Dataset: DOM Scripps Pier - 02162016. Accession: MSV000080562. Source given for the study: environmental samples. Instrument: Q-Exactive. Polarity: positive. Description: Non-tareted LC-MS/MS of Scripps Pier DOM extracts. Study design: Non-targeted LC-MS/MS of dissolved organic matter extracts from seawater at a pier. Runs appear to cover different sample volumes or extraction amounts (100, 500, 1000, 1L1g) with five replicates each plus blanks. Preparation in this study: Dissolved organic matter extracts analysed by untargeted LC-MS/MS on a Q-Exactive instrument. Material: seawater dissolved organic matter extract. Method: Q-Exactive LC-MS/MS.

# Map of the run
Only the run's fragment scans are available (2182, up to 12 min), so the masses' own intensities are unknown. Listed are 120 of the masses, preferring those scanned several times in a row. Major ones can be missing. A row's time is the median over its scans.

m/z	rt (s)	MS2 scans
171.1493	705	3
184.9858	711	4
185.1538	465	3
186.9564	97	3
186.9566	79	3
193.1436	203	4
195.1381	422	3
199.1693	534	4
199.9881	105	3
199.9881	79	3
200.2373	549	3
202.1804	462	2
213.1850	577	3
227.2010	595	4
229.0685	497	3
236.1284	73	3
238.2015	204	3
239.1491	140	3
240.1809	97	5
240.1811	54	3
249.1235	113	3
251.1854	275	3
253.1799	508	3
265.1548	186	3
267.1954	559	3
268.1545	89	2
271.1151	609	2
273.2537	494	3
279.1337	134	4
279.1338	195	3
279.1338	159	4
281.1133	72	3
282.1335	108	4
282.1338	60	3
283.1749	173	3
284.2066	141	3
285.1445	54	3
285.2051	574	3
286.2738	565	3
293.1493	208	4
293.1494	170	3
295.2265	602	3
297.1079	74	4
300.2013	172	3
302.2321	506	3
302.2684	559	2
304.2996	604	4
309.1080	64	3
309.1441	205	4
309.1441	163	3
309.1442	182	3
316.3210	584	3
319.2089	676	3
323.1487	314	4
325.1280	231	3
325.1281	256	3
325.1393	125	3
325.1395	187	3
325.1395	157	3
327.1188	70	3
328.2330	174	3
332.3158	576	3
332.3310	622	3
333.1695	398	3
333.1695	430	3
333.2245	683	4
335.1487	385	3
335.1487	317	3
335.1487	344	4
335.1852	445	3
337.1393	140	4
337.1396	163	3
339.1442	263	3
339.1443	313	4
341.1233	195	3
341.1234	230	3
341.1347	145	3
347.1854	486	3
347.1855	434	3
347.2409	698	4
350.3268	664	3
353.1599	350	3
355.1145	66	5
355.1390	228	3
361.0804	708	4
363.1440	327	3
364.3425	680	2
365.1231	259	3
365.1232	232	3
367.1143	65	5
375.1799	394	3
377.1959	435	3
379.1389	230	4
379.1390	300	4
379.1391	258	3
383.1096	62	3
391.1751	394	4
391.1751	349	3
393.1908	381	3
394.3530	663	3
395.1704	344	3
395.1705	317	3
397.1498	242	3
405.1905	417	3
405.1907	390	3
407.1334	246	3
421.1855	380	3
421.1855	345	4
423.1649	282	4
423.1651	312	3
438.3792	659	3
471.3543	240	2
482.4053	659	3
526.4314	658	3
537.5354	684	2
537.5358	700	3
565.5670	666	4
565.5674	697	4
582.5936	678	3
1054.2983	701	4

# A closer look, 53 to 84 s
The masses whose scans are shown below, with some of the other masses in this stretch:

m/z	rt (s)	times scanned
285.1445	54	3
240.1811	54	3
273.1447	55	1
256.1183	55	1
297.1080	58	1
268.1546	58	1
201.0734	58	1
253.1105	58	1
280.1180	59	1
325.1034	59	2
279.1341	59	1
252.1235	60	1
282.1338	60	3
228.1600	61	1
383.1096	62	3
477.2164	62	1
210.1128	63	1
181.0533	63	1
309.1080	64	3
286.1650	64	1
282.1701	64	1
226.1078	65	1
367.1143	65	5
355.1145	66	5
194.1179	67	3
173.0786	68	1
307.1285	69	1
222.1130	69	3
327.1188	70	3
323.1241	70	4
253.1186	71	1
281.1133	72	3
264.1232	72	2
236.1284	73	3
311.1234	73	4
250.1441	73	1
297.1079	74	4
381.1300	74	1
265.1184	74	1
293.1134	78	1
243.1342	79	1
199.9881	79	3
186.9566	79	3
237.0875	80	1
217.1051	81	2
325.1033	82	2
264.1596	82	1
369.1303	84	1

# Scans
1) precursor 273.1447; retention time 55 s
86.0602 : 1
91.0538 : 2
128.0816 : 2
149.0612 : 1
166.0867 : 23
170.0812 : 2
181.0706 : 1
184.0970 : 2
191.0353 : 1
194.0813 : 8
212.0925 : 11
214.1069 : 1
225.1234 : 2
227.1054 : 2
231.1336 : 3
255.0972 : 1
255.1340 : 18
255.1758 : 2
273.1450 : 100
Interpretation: Ion formula C12H21N2O5+; adduct and structure open. Confidence 0.99.
Annotated peaks:
  m/z 86.0602 C4H8NO+
  m/z 91.0538 C7H7+
  m/z 166.0867 C9H12NO2+
  m/z 170.0812 C8H12NO3+
  m/z 184.0970 C9H14NO3+
  m/z 194.0813 C10H12NO3+
  m/z 212.0925 C10H14NO4+
  m/z 214.1069 C10H16NO4+
  m/z 225.1234 C11H17N2O3+
  m/z 231.1336 C10H19N2O4+
  m/z 255.1340 C12H19N2O4+
  m/z 273.1450 C12H21N2O5+ precursor

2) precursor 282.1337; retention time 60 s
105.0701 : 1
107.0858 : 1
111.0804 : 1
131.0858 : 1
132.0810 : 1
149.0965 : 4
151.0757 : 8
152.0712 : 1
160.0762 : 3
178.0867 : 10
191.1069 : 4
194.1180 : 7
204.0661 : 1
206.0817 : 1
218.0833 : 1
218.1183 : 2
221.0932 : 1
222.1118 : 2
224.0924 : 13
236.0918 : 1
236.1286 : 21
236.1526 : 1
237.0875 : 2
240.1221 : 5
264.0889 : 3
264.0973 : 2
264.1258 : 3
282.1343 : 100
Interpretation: Likely formula C14H19NO5 ([M+H]+, ion C14H20NO5+). Confidence 0.94. Class: Carboxylic acids and derivatives.
Annotated peaks:
  m/z 105.0701 C8H9+
  m/z 107.0858 C8H11+
  m/z 111.0804 C7H11O+
  m/z 131.0858 C10H11+
  m/z 132.0810 C9H10N+
  m/z 149.0965 C10H13O+
  m/z 151.0757 C9H11O2+
  m/z 152.0712 C8H10NO2+
  m/z 160.0762 C10H10NO+
  m/z 178.0867 C10H12NO2+
  m/z 191.1069 C12H15O2+
  m/z 194.1180 C11H16NO2+
  m/z 206.0817 C11H12NO3+
  m/z 218.1183 C13H16NO2+
  m/z 224.0924 C11H14NO4+
  m/z 236.1286 C13H18NO3+
  m/z 282.1343 C14H20NO5+ precursor
Structure candidates for C14H19NO5 [M+H]+, most likely first:
  22% CC(=O)C=CC=C(C)C1CNC(C(=O)O)C1CC(=O)O (in silico)
  78% none of these

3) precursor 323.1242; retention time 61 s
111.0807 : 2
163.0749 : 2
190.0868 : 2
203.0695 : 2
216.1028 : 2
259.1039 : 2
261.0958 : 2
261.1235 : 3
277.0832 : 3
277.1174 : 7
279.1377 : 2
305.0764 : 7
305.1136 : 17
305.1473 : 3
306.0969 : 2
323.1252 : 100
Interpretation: Ion formula C15H19N2O6+; adduct and structure open. Confidence 1.00.
Annotated peaks:
  m/z 111.0807 C7H11O+
  m/z 163.0749 C10H11O2+
  m/z 190.0868 C11H12NO2+
  m/z 216.1028 C13H14NO2+
  m/z 261.1235 C14H17N2O3+
  m/z 277.0832 C13H13N2O5+
  m/z 305.1136 C15H17N2O5+
  m/z 306.0969 C15H16NO6+
  m/z 323.1252 C15H19N2O6+ precursor

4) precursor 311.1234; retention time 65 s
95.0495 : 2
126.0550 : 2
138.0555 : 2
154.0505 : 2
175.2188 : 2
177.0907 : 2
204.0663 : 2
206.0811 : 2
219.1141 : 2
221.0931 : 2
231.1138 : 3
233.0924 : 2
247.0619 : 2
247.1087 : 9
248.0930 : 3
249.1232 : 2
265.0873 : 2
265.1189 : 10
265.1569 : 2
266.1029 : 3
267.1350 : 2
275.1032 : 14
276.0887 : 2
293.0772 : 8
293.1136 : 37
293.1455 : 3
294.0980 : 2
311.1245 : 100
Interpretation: Ion formula C14H19N2O6+; adduct and structure open. Confidence 1.00.
Annotated peaks:
  m/z 95.0495 C6H7O+
  m/z 126.0550 C6H8NO2+
  m/z 138.0555 C7H8NO2+
  m/z 154.0505 C7H8NO3+
  m/z 177.0907 C11H13O2+
  m/z 204.0663 C11H10NO3+
  m/z 206.0811 C11H12NO3+
  m/z 219.1141 C12H15N2O2+
  m/z 221.0931 C11H13N2O3+
  m/z 231.1138 C13H15N2O2+
  m/z 233.0924 C12H13N2O3+
  m/z 247.1087 C13H15N2O3+
  m/z 248.0930 C13H14NO4+
  m/z 249.1232 C13H17N2O3+
  m/z 265.1189 C13H17N2O4+
  m/z 266.1029 C13H16NO5+
  m/z 267.1350 C13H19N2O4+
  m/z 275.1032 C14H15N2O4+
  m/z 293.1136 C14H17N2O5+
  m/z 294.0980 C14H16NO6+
  m/z 311.1245 C14H19N2O6+ precursor
Structure candidates for C14H18N2O6 [M+H]+, most likely first:
  17% O=C(O)CCCCN=CC=C1C=C(C(=O)O)NC(C(=O)O)C1
  16% O=C(O)CCCNC1=CC(=O)C(NCCCC(=O)O)=CC1=O
  67% none of these

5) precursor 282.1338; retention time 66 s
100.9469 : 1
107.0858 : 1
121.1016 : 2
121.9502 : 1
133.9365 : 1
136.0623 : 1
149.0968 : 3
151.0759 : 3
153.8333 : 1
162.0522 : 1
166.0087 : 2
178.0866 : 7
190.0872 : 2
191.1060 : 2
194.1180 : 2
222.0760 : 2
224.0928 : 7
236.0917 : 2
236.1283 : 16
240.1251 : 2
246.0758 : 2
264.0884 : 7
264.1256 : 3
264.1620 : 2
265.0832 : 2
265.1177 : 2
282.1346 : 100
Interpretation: Likely formula C14H19NO5 ([M+H]+, ion C14H20NO5+). Confidence 0.92. Class: Carboxylic acids and derivatives.
Annotated peaks:
  m/z 107.0858 C8H11+
  m/z 121.1016 C9H13+
  m/z 149.0968 C10H13O+
  m/z 151.0759 C9H11O2+
  m/z 178.0866 C10H12NO2+
  m/z 190.0872 C11H12NO2+
  m/z 191.1060 C12H15O2+
  m/z 194.1180 C11H16NO2+
  m/z 222.0760 C11H12NO4+
  m/z 224.0928 C11H14NO4+
  m/z 236.0917 C12H14NO4+
  m/z 236.1283 C13H18NO3+
  m/z 282.1346 C14H20NO5+ precursor
Structure candidates for C14H19NO5 [M+H]+, most likely first:
  19% CC(=O)CC(C)NC(Cc1ccc(O)c(O)c1)C(=O)O
  81% none of these

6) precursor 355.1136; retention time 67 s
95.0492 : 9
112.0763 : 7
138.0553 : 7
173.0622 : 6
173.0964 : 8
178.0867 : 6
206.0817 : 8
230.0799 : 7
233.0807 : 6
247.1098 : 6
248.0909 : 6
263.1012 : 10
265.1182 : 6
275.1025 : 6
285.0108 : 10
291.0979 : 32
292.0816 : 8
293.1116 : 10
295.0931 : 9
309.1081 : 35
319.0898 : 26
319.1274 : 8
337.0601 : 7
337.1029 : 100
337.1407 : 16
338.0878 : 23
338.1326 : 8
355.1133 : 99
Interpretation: Likely formula C15H18N2O8 ([M+H]+, ion C15H19N2O8+). Confidence 0.85.
Annotated peaks:
  m/z 95.0492 C6H7O+
  m/z 112.0763 C6H10NO+
  m/z 138.0553 C7H8NO2+
  m/z 173.0964 C12H13O+
  m/z 178.0867 C10H12NO2+
  m/z 206.0817 C11H12NO3+
  m/z 233.0807 C13H13O4+
  m/z 265.1182 C13H17N2O4+
  m/z 275.1025 C14H15N2O4+
  m/z 291.0979 C14H15N2O5+
  m/z 292.0816 C14H14NO6+
  m/z 295.0931 C13H15N2O6+
  m/z 309.1081 C14H17N2O6+
  m/z 337.1029 C15H17N2O7+
  m/z 338.0878 C15H16NO8+
  m/z 355.1133 C15H19N2O8+ precursor

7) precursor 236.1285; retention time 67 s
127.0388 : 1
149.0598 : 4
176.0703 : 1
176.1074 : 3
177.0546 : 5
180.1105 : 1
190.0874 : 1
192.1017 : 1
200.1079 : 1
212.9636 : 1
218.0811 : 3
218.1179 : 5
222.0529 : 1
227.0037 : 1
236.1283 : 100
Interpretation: Ion formula C13H18NO3+; adduct and structure open. Confidence 1.00.
Annotated peaks:
  m/z 127.0388 C6H7O3+
  m/z 149.0598 C9H9O2+
  m/z 176.0703 C10H10NO2+
  m/z 176.1074 C11H14NO+
  m/z 177.0546 C10H9O3+
  m/z 190.0874 C11H12NO2+
  m/z 192.1017 C11H14NO2+
  m/z 200.1079 C13H14NO+
  m/z 218.1179 C13H16NO2+
  m/z 236.1283 C13H18NO3+ precursor

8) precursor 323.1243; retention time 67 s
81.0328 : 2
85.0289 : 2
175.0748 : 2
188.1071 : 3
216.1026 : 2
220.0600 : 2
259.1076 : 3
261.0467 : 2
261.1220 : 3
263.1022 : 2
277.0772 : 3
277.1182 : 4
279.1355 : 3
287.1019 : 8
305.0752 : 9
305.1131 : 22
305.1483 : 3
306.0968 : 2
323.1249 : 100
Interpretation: Ion formula C15H19N2O6+; adduct and structure open. Confidence 1.00.
Annotated peaks:
  m/z 81.0328 C5H5O+
  m/z 85.0289 C4H5O2+
  m/z 175.0748 C11H11O2+
  m/z 188.1071 C12H14NO+
  m/z 216.1026 C13H14NO2+
  m/z 220.0600 C11H10NO4+
  m/z 259.1076 C14H15N2O3+
  m/z 263.1022 C13H15N2O4+
  m/z 277.1182 C14H17N2O4+
  m/z 305.1131 C15H17N2O5+
  m/z 306.0968 C15H16NO6+
  m/z 323.1249 C15H19N2O6+ precursor

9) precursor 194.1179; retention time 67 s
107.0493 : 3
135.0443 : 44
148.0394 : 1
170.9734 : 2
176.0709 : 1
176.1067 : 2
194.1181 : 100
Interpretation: Ion formula C11H16NO2+; adduct and structure open. Confidence 0.99.
Annotated peaks:
  m/z 107.0493 C7H7O+
  m/z 135.0443 C8H7O2+
  m/z 176.1067 C11H14NO+
  m/z 194.1181 C11H16NO2+ precursor

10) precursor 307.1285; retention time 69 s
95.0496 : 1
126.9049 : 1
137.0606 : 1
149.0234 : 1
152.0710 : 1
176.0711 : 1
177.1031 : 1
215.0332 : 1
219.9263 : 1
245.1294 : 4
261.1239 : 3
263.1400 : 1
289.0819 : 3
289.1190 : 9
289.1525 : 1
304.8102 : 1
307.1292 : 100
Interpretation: Ion formula C15H19N2O5+; adduct and structure open. Confidence 0.96.
Annotated peaks:
  m/z 95.0496 C6H7O+
  m/z 137.0606 C8H9O2+
  m/z 149.0234 C8H5O3+
  m/z 152.0710 C8H10NO2+
  m/z 176.0711 C10H10NO2+
  m/z 177.1031 C10H13N2O+
  m/z 245.1294 C14H17N2O2+
  m/z 261.1239 C14H17N2O3+
  m/z 263.1400 C14H19N2O3+
  m/z 289.1190 C15H17N2O4+
  m/z 307.1292 C15H19N2O5+ precursor

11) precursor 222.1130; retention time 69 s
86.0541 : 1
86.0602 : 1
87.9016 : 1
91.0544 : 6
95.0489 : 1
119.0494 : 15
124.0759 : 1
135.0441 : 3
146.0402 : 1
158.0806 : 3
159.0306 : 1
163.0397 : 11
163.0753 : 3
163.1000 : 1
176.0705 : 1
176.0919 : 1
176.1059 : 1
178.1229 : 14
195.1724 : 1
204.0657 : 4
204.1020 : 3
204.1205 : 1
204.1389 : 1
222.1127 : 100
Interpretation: Ion formula C12H16NO3+; adduct and structure open. Confidence 1.00.
Annotated peaks:
  m/z 86.0602 C4H8NO+
  m/z 91.0544 C7H7+
  m/z 95.0489 C6H7O+
  m/z 119.0494 C8H7O+
  m/z 124.0759 C7H10NO+
  m/z 135.0441 C8H7O2+
  m/z 158.0806 C7H12NO3+
  m/z 163.0397 C9H7O3+
  m/z 163.0753 C10H11O2+
  m/z 176.0705 C10H10NO2+
  m/z 178.1229 C11H16NO+
  m/z 204.1020 C12H14NO2+
  m/z 222.1127 C12H16NO3+ precursor

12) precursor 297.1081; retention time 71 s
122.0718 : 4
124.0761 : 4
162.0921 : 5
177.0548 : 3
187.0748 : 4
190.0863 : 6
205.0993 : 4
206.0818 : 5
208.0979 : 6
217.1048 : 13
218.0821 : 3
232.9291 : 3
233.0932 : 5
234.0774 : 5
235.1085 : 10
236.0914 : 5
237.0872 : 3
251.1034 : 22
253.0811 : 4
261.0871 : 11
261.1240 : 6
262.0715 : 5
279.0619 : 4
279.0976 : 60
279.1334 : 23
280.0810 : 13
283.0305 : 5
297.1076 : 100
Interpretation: Ion formula C13H17N2O6+; adduct and structure open. Confidence 1.00.
Annotated peaks:
  m/z 124.0761 C7H10NO+
  m/z 162.0921 C10H12NO+
  m/z 177.0548 C10H9O3+
  m/z 187.0748 C12H11O2+
  m/z 190.0863 C11H12NO2+
  m/z 206.0818 C11H12NO3+
  m/z 208.0979 C11H14NO3+
  m/z 218.0821 C12H12NO3+
  m/z 233.0932 C12H13N2O3+
  m/z 234.0774 C12H12NO4+
  m/z 235.1085 C12H15N2O3+
  m/z 236.0914 C12H14NO4+
  m/z 237.0872 C11H13N2O4+
  m/z 251.1034 C12H15N2O4+
  m/z 261.0871 C13H13N2O4+
  m/z 262.0715 C13H12NO5+
  m/z 279.0976 C13H15N2O5+
  m/z 280.0810 C13H14NO6+
  m/z 297.1076 C13H17N2O6+ precursor

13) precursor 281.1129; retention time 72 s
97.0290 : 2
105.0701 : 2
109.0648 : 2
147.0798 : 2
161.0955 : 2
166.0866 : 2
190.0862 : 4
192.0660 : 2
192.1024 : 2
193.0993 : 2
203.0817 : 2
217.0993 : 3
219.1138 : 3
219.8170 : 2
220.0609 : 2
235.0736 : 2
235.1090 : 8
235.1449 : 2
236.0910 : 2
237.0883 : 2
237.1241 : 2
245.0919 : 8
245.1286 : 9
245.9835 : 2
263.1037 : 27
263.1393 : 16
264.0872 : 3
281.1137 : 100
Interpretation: Ion formula C13H17N2O5+; adduct and structure open. Confidence 1.00.
Annotated peaks:
  m/z 97.0290 C5H5O2+
  m/z 105.0701 C8H9+
  m/z 109.0648 C7H9O+
  m/z 147.0798 C10H11O+
  m/z 161.0955 C11H13O+
  m/z 166.0866 C9H12NO2+
  m/z 190.0862 C11H12NO2+
  m/z 192.0660 C10H10NO3+
  m/z 192.1024 C11H14NO2+
  m/z 203.0817 C11H11N2O2+
  m/z 219.1138 C12H15N2O2+
  m/z 220.0609 C11H10NO4+
  m/z 235.1090 C12H15N2O3+
  m/z 237.0883 C11H13N2O4+
  m/z 237.1241 C12H17N2O3+
  m/z 245.0919 C13H13N2O3+
  m/z 263.1037 C13H15N2O4+
  m/z 264.0872 C13H14NO5+
  m/z 281.1137 C13H17N2O5+ precursor

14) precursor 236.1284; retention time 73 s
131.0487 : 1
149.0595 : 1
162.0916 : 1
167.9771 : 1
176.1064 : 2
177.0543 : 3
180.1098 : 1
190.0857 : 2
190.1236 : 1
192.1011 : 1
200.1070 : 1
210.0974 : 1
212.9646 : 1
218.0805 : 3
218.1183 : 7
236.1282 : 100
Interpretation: Ion formula C13H18NO3+; adduct and structure open. Confidence 0.95.
Annotated peaks:
  m/z 131.0487 C9H7O+
  m/z 149.0595 C9H9O2+
  m/z 162.0916 C10H12NO+
  m/z 176.1064 C11H14NO+
  m/z 177.0543 C10H9O3+
  m/z 190.0857 C11H12NO2+
  m/z 190.1236 C12H16NO+
  m/z 200.1070 C13H14NO+
  m/z 218.1183 C13H16NO2+
  m/z 236.1282 C13H18NO3+ precursor
Structure candidates for C13H17NO3 [M+H]+, most likely first:
  30% Propylone, CCCNC(C)C(=O)c1ccc2c(c1)OCO2
  4% CCCNC(C)C(=O)c1ccc(C(=O)O)cc1 (in silico)
  66% none of these

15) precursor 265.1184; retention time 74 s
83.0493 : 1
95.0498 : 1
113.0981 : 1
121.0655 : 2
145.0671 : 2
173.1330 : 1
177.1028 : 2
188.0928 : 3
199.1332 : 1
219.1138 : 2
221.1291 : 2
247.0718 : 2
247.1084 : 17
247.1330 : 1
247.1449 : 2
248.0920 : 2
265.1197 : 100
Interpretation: Ion formula C13H17N2O4+; adduct and structure open. Confidence 0.99.
Annotated peaks:
  m/z 83.0493 C5H7O+
  m/z 95.0498 C6H7O+
  m/z 121.0655 C8H9O+
  m/z 177.1028 C10H13N2O+
  m/z 188.0928 C8H14NO4+
  m/z 219.1138 C12H15N2O2+
  m/z 221.1291 C12H17N2O2+
  m/z 247.1084 C13H15N2O3+
  m/z 248.0920 C13H14NO4+
  m/z 265.1197 C13H17N2O4+ precursor

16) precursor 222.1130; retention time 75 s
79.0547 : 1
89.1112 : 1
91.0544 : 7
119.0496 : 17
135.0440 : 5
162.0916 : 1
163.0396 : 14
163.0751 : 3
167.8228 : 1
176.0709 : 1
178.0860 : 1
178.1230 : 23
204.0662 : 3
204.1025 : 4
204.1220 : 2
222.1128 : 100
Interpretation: Ion formula C12H16NO3+; adduct and structure open. Confidence 1.00.
Annotated peaks:
  m/z 91.0544 C7H7+
  m/z 119.0496 C8H7O+
  m/z 135.0440 C8H7O2+
  m/z 162.0916 C10H12NO+
  m/z 163.0396 C9H7O3+
  m/z 163.0751 C10H11O2+
  m/z 176.0709 C10H10NO2+
  m/z 178.0860 C10H12NO2+
  m/z 178.1230 C11H16NO+
  m/z 204.1025 C12H14NO2+
  m/z 222.1128 C12H16NO3+ precursor

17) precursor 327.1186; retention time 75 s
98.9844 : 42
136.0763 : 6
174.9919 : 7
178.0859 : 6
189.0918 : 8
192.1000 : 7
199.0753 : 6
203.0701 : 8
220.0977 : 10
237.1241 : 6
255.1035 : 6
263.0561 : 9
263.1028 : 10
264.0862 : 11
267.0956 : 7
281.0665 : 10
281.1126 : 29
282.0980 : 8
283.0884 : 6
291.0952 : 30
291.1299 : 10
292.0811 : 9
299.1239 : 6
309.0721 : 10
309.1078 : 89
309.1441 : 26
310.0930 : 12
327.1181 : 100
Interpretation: Ion formula C14H19N2O7+; adduct and structure open. Confidence 0.92.
Annotated peaks:
  m/z 136.0763 C8H10NO+
  m/z 178.0859 C10H12NO2+
  m/z 189.0918 C12H13O2+
  m/z 199.0753 C13H11O2+
  m/z 203.0701 C12H11O3+
  m/z 220.0977 C12H14NO3+
  m/z 237.1241 C12H17N2O3+
  m/z 263.0561 C13H11O6+
  m/z 263.1028 C13H15N2O4+
  m/z 264.0862 C13H14NO5+
  m/z 281.0665 C13H13O7+
  m/z 281.1126 C13H17N2O5+
  m/z 282.0980 C13H16NO6+
  m/z 292.0811 C14H14NO6+
  m/z 299.1239 C13H19N2O6+
  m/z 309.1078 C14H17N2O6+
  m/z 310.0930 C14H16NO7+
  m/z 327.1181 C14H19N2O7+ precursor

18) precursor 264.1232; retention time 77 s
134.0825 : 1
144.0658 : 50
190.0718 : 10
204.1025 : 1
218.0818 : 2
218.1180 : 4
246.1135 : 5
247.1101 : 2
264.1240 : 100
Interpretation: Likely formula C14H17NO4 ([M+H]+, ion C14H18NO4+). Confidence 0.78.
Annotated peaks:
  m/z 144.0658 C6H10NO3+
  m/z 218.1180 C13H16NO2+
  m/z 246.1135 C14H16NO3+
  m/z 264.1240 C14H18NO4+ precursor
Structure candidates for C14H17NO4 [M+H]+, most likely first:
  25% 2-morpholin-4-yl-4-oxo-4-phenylbutanoic acid, O=C(CC(C(=O)O)N1CCOCC1)c1ccccc1
  75% none of these

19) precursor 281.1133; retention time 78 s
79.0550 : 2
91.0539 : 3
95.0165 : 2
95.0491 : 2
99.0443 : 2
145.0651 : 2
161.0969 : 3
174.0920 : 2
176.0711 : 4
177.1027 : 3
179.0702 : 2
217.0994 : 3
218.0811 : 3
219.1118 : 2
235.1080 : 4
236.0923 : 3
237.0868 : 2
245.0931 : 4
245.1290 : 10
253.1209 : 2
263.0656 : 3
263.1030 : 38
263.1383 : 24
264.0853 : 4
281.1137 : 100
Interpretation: Ion formula C13H17N2O5+; adduct and structure open. Confidence 1.00.
Annotated peaks:
  m/z 79.0550 C6H7+
  m/z 91.0539 C7H7+
  m/z 95.0491 C6H7O+
  m/z 99.0443 C5H7O2+
  m/z 145.0651 C10H9O+
  m/z 161.0969 C11H13O+
  m/z 174.0920 C11H12NO+
  m/z 176.0711 C10H10NO2+
  m/z 177.1027 C10H13N2O+
  m/z 179.0702 C10H11O3+
  m/z 218.0811 C12H12NO3+
  m/z 235.1080 C12H15N2O3+
  m/z 236.0923 C12H14NO4+
  m/z 237.0868 C11H13N2O4+
  m/z 245.0931 C13H13N2O3+
  m/z 263.1030 C13H15N2O4+
  m/z 281.1137 C13H17N2O5+ precursor

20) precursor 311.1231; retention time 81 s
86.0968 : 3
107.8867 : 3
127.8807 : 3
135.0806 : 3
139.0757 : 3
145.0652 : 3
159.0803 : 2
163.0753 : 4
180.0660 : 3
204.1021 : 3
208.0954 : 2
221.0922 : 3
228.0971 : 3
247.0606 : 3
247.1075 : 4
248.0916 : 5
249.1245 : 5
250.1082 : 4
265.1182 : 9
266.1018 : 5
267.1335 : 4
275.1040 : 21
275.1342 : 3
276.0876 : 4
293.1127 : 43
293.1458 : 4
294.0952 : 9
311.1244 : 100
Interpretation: Likely formula C14H18N2O6 ([M+H]+, ion C14H19N2O6+). Confidence 0.84. Class: Carboxylic acids and derivatives.
Annotated peaks:
  m/z 86.0968 C5H12N+
  m/z 135.0806 C9H11O+
  m/z 139.0757 C8H11O2+
  m/z 145.0652 C10H9O+
  m/z 159.0803 C11H11O+
  m/z 163.0753 C10H11O2+
  m/z 180.0660 C9H10NO3+
  m/z 204.1021 C12H14NO2+
  m/z 221.0922 C11H13N2O3+
  m/z 247.0606 C13H11O5+
  m/z 247.1075 C13H15N2O3+
  m/z 248.0916 C13H14NO4+
  m/z 249.1245 C13H17N2O3+
  m/z 250.1082 C13H16NO4+
  m/z 265.1182 C13H17N2O4+
  m/z 266.1018 C13H16NO5+
  m/z 267.1335 C13H19N2O4+
  m/z 275.1040 C14H15N2O4+
  m/z 276.0876 C14H14NO5+
  m/z 293.1127 C14H17N2O5+
  m/z 311.1244 C14H19N2O6+ precursor

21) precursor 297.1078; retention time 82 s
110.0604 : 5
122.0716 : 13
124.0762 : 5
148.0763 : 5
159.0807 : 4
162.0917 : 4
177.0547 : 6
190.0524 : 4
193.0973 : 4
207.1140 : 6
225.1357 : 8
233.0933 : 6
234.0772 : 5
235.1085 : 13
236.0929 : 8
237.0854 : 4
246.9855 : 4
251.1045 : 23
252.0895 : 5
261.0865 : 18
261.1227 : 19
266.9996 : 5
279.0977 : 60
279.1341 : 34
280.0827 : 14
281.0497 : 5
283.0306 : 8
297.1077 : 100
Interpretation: Ion formula C13H17N2O6+; adduct and structure open. Confidence 1.00.
Annotated peaks:
  m/z 110.0604 C6H8NO+
  m/z 124.0762 C7H10NO+
  m/z 148.0763 C9H10NO+
  m/z 159.0807 C11H11O+
  m/z 162.0917 C10H12NO+
  m/z 177.0547 C10H9O3+
  m/z 193.0973 C10H13N2O2+
  m/z 207.1140 C11H15N2O2+
  m/z 233.0933 C12H13N2O3+
  m/z 234.0772 C12H12NO4+
  m/z 235.1085 C12H15N2O3+
  m/z 236.0929 C12H14NO4+
  m/z 261.0865 C13H13N2O4+
  m/z 279.0977 C13H15N2O5+
  m/z 280.0827 C13H14NO6+
  m/z 297.1077 C13H17N2O6+ precursor

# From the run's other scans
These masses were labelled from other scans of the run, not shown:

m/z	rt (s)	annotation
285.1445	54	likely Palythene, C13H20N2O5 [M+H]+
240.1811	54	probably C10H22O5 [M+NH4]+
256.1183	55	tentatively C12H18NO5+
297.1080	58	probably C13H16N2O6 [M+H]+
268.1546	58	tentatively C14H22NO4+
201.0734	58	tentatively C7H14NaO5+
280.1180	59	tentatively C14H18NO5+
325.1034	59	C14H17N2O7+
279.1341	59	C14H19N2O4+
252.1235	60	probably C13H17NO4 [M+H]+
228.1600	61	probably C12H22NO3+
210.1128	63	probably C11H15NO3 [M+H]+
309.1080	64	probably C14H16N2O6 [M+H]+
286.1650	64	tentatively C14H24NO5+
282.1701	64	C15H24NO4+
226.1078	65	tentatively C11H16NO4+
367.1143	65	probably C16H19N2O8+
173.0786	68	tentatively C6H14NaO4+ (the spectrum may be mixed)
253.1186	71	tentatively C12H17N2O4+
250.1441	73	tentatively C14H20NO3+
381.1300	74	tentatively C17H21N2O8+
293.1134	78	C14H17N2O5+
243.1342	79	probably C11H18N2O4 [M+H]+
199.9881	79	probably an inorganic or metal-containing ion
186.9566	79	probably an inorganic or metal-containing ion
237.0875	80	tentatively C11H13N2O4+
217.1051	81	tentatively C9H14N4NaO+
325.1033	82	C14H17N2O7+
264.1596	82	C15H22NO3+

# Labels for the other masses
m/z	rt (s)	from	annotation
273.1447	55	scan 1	C12H21N2O5+
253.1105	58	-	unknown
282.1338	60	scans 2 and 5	probably C14H19NO5 [M+H]+
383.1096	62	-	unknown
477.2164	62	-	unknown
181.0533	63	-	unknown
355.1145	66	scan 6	probably C15H18N2O8 [M+H]+
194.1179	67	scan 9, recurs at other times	C11H16NO2+ (perhaps background, or a peak's tail)
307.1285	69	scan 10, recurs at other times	C15H19N2O5+ (perhaps background, or a peak's tail)
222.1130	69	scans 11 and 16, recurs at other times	C12H16NO3+ (perhaps background, or a peak's tail)
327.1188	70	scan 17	C14H19N2O7+
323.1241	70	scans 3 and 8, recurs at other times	C15H19N2O6+ (perhaps background, or a peak's tail)
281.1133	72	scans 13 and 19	C13H17N2O5+
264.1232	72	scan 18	probably C14H17NO4 [M+H]+
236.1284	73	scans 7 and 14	C13H18NO3+
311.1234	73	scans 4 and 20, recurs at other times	probably C14H18N2O6 [M+H]+ (perhaps background, or a peak's tail)
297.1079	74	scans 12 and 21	C13H17N2O6+
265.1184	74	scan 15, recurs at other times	C13H17N2O4+ (perhaps background, or a peak's tail)
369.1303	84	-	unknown